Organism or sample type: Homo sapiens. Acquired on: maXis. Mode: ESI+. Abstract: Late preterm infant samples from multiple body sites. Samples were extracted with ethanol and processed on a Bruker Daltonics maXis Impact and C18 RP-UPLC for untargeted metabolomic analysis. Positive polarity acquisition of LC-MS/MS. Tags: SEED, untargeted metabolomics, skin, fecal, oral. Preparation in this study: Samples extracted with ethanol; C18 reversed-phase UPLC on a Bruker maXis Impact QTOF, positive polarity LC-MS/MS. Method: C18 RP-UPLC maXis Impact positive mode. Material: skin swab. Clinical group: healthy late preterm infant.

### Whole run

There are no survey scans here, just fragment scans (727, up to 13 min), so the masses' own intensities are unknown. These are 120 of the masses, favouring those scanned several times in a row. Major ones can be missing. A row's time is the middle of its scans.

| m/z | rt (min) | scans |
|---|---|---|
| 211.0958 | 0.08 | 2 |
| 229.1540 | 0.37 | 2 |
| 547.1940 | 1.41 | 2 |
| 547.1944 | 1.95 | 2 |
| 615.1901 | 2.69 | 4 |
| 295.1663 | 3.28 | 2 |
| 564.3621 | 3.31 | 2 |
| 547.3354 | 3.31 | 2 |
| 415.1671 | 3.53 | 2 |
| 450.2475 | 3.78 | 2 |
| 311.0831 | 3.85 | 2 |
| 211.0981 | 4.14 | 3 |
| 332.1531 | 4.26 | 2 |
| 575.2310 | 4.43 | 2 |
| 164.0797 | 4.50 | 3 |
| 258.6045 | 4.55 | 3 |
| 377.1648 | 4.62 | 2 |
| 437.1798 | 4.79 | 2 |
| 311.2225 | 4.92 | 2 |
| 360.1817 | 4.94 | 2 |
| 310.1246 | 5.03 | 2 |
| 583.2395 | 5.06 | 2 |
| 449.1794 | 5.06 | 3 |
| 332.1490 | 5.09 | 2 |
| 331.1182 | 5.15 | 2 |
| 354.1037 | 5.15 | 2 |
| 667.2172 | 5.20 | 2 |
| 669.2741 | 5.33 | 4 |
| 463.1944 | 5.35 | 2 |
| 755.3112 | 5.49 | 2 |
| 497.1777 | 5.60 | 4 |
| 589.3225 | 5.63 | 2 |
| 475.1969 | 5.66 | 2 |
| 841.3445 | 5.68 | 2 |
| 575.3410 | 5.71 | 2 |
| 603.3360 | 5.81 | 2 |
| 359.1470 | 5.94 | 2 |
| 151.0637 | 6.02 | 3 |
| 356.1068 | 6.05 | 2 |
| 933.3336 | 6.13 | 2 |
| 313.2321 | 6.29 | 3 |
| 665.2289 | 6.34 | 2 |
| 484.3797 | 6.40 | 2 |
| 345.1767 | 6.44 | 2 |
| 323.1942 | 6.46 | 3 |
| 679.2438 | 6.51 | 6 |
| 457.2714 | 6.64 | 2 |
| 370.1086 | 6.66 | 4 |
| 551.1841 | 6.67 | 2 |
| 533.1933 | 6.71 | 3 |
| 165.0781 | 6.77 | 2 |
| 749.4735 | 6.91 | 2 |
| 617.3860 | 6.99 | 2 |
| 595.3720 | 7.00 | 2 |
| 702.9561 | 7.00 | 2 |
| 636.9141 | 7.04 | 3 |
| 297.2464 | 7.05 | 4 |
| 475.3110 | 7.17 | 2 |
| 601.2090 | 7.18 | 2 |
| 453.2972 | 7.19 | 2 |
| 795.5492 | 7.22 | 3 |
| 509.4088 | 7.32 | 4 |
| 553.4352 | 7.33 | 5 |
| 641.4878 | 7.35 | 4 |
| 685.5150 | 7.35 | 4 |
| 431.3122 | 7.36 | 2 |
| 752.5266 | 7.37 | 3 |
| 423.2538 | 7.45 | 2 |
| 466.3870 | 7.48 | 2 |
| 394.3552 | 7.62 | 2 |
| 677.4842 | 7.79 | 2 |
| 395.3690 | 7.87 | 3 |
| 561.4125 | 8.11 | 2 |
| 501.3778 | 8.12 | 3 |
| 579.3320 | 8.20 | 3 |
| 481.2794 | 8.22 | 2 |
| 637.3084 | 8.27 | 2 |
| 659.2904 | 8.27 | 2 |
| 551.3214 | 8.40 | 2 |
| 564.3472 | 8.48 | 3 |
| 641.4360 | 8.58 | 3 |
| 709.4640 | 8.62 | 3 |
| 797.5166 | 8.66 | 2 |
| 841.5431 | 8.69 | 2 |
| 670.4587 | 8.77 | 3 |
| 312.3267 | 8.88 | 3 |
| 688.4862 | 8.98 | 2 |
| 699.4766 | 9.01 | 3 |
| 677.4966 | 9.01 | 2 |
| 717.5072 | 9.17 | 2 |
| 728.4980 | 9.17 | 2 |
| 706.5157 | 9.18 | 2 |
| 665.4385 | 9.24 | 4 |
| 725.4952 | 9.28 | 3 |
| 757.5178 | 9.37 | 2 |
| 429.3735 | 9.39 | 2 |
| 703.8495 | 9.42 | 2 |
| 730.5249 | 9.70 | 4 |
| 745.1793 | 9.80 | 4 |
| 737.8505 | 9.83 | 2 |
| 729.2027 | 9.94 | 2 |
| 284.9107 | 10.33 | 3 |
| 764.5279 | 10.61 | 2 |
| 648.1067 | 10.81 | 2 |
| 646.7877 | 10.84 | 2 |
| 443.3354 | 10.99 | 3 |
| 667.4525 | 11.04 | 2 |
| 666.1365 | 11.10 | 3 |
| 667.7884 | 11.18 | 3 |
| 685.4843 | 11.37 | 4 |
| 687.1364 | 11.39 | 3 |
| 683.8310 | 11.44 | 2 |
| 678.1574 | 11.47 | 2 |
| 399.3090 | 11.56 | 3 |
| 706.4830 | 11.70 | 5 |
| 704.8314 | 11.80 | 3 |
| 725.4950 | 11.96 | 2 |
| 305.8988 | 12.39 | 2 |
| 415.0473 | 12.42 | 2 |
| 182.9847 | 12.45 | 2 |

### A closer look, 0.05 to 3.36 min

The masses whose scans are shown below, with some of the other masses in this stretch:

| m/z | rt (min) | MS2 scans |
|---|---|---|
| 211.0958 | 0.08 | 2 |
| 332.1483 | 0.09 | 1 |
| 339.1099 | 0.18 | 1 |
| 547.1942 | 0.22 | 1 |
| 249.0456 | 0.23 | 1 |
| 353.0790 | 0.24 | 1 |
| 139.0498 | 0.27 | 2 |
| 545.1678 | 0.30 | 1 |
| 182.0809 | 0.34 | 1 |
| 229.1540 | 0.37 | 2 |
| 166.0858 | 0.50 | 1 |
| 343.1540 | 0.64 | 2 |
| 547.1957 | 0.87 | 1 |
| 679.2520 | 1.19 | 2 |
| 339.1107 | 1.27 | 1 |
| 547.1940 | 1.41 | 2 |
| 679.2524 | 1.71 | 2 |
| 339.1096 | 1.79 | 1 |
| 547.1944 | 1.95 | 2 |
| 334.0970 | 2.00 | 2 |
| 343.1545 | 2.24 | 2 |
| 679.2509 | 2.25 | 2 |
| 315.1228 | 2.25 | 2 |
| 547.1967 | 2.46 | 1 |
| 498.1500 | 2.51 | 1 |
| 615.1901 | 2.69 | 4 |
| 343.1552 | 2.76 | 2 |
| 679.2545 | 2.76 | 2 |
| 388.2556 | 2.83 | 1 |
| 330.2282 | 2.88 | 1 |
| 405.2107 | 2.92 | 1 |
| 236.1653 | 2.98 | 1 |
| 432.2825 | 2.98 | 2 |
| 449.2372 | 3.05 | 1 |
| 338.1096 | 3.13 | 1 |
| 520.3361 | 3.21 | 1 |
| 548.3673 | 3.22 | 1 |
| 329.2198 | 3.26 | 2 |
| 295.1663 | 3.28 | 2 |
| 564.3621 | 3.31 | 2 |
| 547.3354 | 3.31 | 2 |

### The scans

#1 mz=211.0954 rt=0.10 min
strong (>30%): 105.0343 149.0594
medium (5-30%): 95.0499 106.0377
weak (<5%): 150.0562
Tentatively 2-(2-Hydroxyethoxy)ethyl benzoate, O=C(OCCOCCO)c1ccccc1 (C11H14O4, [M+H]+). Class: Benzene and substituted derivatives. A better scan would help confirm this.
Assigned peaks: 149.0594 = C9H9O2+ (C2H6O2 lost); 105.0343 = C7H5O+ (C4H10O3 lost); 95.0499 = C6H7O+ (C5H8O3 lost)
Ranked candidates for C11H14O4 [M+H]+: 2-(2-Hydroxyethoxy)ethyl benzoate, O=C(OCCOCCO)c1ccccc1, p=0.62; other, p=0.38

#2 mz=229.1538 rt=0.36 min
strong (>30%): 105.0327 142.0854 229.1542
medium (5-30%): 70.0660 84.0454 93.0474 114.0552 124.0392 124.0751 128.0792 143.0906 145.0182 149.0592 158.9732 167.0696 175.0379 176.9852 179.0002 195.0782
Ion formula C11H21N2O3+; adduct and structure open. A better scan would help confirm this.
Assigned peaks: 229.1542 = precursor; 142.0854 = C7H12NO2+ (C4H9NO lost); 124.0751 = C7H10NO+ (C4H11NO2 lost); 124.0392 = C6H6NO2+; 114.0552 = C5H8NO2+ (C6H13NO lost); 105.0327 = C7H5O+; 84.0454 = C4H6NO+ (C7H15NO2 lost); 70.0660 = C4H8N+ (C7H13NO3 lost)

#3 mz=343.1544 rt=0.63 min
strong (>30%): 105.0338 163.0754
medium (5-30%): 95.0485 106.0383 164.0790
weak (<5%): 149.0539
Tentatively Di(propylene glycol) dibenzoate, CC(COCC(C)OC(=O)c1ccccc1)OC(=O)c1ccccc1 (C20H22O5, [M+H]+). Class: Benzene and substituted derivatives.
Assigned peaks: 163.0754 = C10H11O2+ (C10H12O3 lost); 105.0338 = C7H5O+; 95.0485 = C6H7O+
Ranked candidates for C20H22O5 [M+H]+: Di(propylene glycol) dibenzoate, CC(COCC(C)OC(=O)c1ccccc1)OC(=O)c1ccccc1, p=0.61; 2-(2-benzoyloxypropoxy)propyl benzoate, CC(COC(=O)c1ccccc1)OCC(C)OC(=O)c1ccccc1, p=0.11; 3-(3-benzoyloxypropoxy)propyl benzoate, O=C(OCCCOCCCOC(=O)c1ccccc1)c1ccccc1, p=0.10; 2-(1-benzoyloxypropan-2-yloxy)propyl benzoate, CC(COC(=O)c1ccccc1)OC(C)COC(=O)c1ccccc1, p=0.09; other, p=0.09

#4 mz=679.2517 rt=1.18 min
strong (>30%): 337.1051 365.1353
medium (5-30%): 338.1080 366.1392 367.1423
Tentative formulas, best first: C40H39O10+ 0.18.

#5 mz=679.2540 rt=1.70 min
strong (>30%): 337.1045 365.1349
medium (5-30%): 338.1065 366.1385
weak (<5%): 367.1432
Tentative formulas, best first: C40H39O10+ 0.12.

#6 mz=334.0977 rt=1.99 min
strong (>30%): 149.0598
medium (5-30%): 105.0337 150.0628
Unknown.

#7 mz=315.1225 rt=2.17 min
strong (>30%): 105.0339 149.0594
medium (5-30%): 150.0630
Tentatively Diethylene glycol dibenzoate, O=C(OCCOCCOC(=O)c1ccccc1)c1ccccc1 (C18H18O5, [M+H]+).
Assigned peaks: 149.0594 = C9H9O2+ (C9H10O3 lost); 105.0339 = C7H5O+
Ranked candidates for C18H18O5 [M+H]+: Diethylene glycol dibenzoate, O=C(OCCOCCOC(=O)c1ccccc1)c1ccccc1, p=0.56; other, p=0.44

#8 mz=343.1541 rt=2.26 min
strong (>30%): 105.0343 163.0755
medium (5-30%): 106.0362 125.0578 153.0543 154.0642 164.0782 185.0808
Tentatively Di(propylene glycol) dibenzoate, CC(COCC(C)OC(=O)c1ccccc1)OC(=O)c1ccccc1 (C20H22O5, [M+H]+). Class: Benzene and substituted derivatives.
Assigned peaks: 185.0808 = C9H13O4+ (C11H10O lost); 163.0755 = C10H11O2+ (C10H12O3 lost); 153.0543 = C8H9O3+ (C12H14O2 lost); 105.0343 = C7H5O+
Ranked candidates for C20H22O5 [M+H]+: Di(propylene glycol) dibenzoate, CC(COCC(C)OC(=O)c1ccccc1)OC(=O)c1ccccc1, p=0.59; 2-(2-benzoyloxypropoxy)propyl benzoate, CC(COC(=O)c1ccccc1)OCC(C)OC(=O)c1ccccc1, p=0.11; 3-(3-benzoyloxypropoxy)propyl benzoate, O=C(OCCCOCCCOC(=O)c1ccccc1)c1ccccc1, p=0.10; 2-(1-benzoyloxypropan-2-yloxy)propyl benzoate, CC(COC(=O)c1ccccc1)OC(C)COC(=O)c1ccccc1, p=0.09; other, p=0.11

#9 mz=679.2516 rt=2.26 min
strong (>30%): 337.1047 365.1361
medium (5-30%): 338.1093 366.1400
Tentative formulas, best first: C40H39O10+ 0.12.

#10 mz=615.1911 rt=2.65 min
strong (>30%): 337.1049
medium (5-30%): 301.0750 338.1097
Tentative formulas, best first: C27H35O16+ 0.41.

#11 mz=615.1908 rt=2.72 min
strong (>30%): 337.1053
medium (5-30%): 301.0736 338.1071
Tentative formulas, best first: C27H35O16+ 0.35.

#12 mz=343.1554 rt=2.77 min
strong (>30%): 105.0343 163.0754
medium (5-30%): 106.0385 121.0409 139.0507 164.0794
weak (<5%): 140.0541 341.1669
Tentatively Di(propylene glycol) dibenzoate, CC(COCC(C)OC(=O)c1ccccc1)OC(=O)c1ccccc1 (C20H22O5, [M+H]+). Class: Benzene and substituted derivatives.
Assigned peaks: 163.0754 = C10H11O2+ (C10H12O3 lost); 105.0343 = C7H5O+
Ranked candidates for C20H22O5 [M+H]+: Di(propylene glycol) dibenzoate, CC(COCC(C)OC(=O)c1ccccc1)OC(=O)c1ccccc1, p=0.60; 2-(2-benzoyloxypropoxy)propyl benzoate, CC(COC(=O)c1ccccc1)OCC(C)OC(=O)c1ccccc1, p=0.11; 3-(3-benzoyloxypropoxy)propyl benzoate, O=C(OCCCOCCCOC(=O)c1ccccc1)c1ccccc1, p=0.10; 2-(1-benzoyloxypropan-2-yloxy)propyl benzoate, CC(COC(=O)c1ccccc1)OC(C)COC(=O)c1ccccc1, p=0.09; other, p=0.10

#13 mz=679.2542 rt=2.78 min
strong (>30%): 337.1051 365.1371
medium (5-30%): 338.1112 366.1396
Tentative formulas, best first: C40H39O10+ 0.13.

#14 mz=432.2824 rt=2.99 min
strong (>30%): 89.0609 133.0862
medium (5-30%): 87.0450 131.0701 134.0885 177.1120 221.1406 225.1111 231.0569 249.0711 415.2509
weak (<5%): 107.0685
Likely Nonaethylene glycol, OCCOCCOCCOCCOCCOCCOCCOCCOCCO (C18H38O10, [M+NH4]+).
Assigned peaks: 415.2509 = C18H39O10+ (NH3 lost); 225.1111 = C12H17O4+; 221.1406 = C10H21O5+; 177.1120 = C8H17O4+; 133.0862 = C6H13O3+; 131.0701 = C6H11O3+; 89.0609 = C4H9O2+; 87.0450 = C4H7O2+
Ranked candidates for C18H38O10 [M+NH4]+: Nonaethylene glycol, OCCOCCOCCOCCOCCOCCOCCOCCOCCO, p=0.86; other, p=0.14

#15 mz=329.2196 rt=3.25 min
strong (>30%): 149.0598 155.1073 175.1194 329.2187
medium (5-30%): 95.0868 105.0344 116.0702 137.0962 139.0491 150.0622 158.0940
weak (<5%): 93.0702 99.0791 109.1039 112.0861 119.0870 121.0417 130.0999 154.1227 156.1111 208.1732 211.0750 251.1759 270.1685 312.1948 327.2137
Ion formula probably C15H29N4O4+.
Assigned peaks: 312.1948 = C15H26N3O4+ (NH3 lost); 175.1194 = C6H15N4O2+ (C9H14O2 lost); 155.1073 = C9H15O2+ (C6H14N4O2 lost); 149.0598 = C9H9O2+; 139.0491 = C6H7N2O2+ (C9H22N2O2 lost); 137.0962 = C9H13O+ (C6H16N4O3 lost); 119.0870 = C9H11+; 116.0702 = C5H10NO2+; 105.0344 = C7H5O+; 95.0868 = C7H11+
Ranked candidates for C15H28N4O4 [M+H]+: CCCCCC(=O)CCC(=O)NC(CCCNC(=N)N)C(=O)O (in silico), p=0.15; other, p=0.85

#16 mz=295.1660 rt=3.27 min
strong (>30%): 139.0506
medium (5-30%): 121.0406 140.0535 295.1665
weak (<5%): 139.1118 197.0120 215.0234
Ion C15H23N2O4+, likely [M+H]+ of C15H22N2O4; structure open. A better scan would help confirm this.
Assigned peaks: 295.1665 = precursor; 139.0506 = C6H7N2O2+ (C9H16O2 lost); 121.0406 = C6H5N2O+ (C9H18O3 lost)

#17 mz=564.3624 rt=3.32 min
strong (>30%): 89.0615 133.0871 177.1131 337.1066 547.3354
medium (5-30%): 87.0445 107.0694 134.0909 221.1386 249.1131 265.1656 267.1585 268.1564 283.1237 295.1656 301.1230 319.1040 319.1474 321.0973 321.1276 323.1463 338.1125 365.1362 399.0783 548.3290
Likely dodecaethylene glycol, OCCOCCOCCOCCOCCOCCOCCOCCOCCOCCOCCOCCO (C24H50O13, [M+NH4]+).
Assigned peaks: 548.3290 = C23H50NO13+ (CH4 lost); 547.3354 = C24H51O13+ (NH3 lost); 268.1564 = C14H22NO4+; 267.1585 = C15H23O4+; 265.1656 = C12H25O6+; 249.1131 = C14H17O4+; 221.1386 = C10H21O5+; 177.1131 = C8H17O4+; 133.0871 = C6H13O3+; 107.0694 = C4H11O3+; 89.0615 = C4H9O2+; 87.0445 = C4H7O2+
Ranked candidates for C24H50O13 [M+NH4]+: dodecaethylene glycol, OCCOCCOCCOCCOCCOCCOCCOCCOCCOCCOCCOCCO, p=0.82; other, p=0.18

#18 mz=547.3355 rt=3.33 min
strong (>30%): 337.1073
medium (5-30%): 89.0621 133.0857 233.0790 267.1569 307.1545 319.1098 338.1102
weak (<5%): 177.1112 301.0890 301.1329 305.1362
Comes out with scan 17, and the two masses fit one molecule, C24H50O13, as [M+NH4]+ there and [M+H]+ here. The ion is then C24H51O13+.

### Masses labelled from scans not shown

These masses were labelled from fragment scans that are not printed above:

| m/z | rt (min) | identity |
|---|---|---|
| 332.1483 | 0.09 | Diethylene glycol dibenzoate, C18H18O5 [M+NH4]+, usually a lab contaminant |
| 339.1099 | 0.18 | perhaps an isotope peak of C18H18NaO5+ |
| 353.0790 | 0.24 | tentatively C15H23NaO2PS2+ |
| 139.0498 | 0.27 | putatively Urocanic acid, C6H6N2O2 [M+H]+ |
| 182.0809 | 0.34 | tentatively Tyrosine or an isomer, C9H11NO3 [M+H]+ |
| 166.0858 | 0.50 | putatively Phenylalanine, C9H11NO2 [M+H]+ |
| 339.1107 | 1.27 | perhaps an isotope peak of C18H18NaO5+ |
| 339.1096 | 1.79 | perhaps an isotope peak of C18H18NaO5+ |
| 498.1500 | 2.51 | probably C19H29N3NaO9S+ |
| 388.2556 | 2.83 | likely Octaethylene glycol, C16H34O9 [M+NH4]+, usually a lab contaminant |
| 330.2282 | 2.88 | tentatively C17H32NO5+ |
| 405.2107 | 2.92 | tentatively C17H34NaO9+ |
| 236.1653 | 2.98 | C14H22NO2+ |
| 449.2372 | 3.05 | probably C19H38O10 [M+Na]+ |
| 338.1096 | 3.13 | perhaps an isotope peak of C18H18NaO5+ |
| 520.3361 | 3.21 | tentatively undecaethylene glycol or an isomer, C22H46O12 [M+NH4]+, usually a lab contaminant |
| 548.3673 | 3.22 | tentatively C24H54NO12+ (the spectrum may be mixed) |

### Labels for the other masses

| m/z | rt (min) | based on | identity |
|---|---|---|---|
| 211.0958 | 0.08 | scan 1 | tentatively 2-(2-Hydroxyethoxy)ethyl benzoate, C11H14O4 [M+H]+, usually a lab contaminant |
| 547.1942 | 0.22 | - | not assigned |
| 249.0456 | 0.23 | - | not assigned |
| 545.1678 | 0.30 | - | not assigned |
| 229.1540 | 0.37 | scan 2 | probably C11H21N2O3+ |
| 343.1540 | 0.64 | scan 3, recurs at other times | tentatively Di(propylene glycol) dibenzoate, C20H22O5 [M+H]+, usually a lab contaminant (perhaps background, or a peak's tail) |
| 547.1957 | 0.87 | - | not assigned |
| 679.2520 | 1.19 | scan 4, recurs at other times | not assigned (perhaps background, or a peak's tail) |
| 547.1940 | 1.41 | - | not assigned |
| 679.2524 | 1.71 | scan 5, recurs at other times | not assigned (perhaps background, or a peak's tail) |
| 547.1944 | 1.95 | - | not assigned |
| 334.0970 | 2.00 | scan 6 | not assigned |
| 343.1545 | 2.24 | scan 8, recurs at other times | tentatively Di(propylene glycol) dibenzoate, C20H22O5 [M+H]+, usually a lab contaminant (perhaps background, or a peak's tail) |
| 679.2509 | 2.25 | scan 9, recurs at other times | not assigned (perhaps background, or a peak's tail) |
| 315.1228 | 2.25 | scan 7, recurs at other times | tentatively Diethylene glycol dibenzoate, C18H18O5 [M+H]+, usually a lab contaminant (perhaps background, or a peak's tail) |
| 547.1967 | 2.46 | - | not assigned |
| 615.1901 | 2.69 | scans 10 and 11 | not assigned |
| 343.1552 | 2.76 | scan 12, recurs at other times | tentatively Di(propylene glycol) dibenzoate, C20H22O5 [M+H]+, usually a lab contaminant (perhaps background, or a peak's tail) |
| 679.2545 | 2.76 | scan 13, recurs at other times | not assigned (perhaps background, or a peak's tail) |
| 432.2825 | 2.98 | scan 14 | likely Nonaethylene glycol, C18H38O10 [M+NH4]+, usually a lab contaminant |
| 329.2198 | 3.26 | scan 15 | tentatively C15H29N4O4+ |
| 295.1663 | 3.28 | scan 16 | probably C15H22N2O4 [M+H]+ |
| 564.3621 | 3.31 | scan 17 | likely dodecaethylene glycol, C24H50O13 [M+NH4]+, usually a lab contaminant |
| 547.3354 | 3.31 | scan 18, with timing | probably [M+H]+ of the molecule that gives 564.3621 (likely dodecaethylene glycol), usually a lab contaminant |

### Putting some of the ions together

- At 3.31 min, 2 masses probably come from one molecule, likely dodecaethylene glycol (C24H50O13), usually a lab contaminant: 564.3621 [M+NH4]+ and 547.3354 [M+H]+.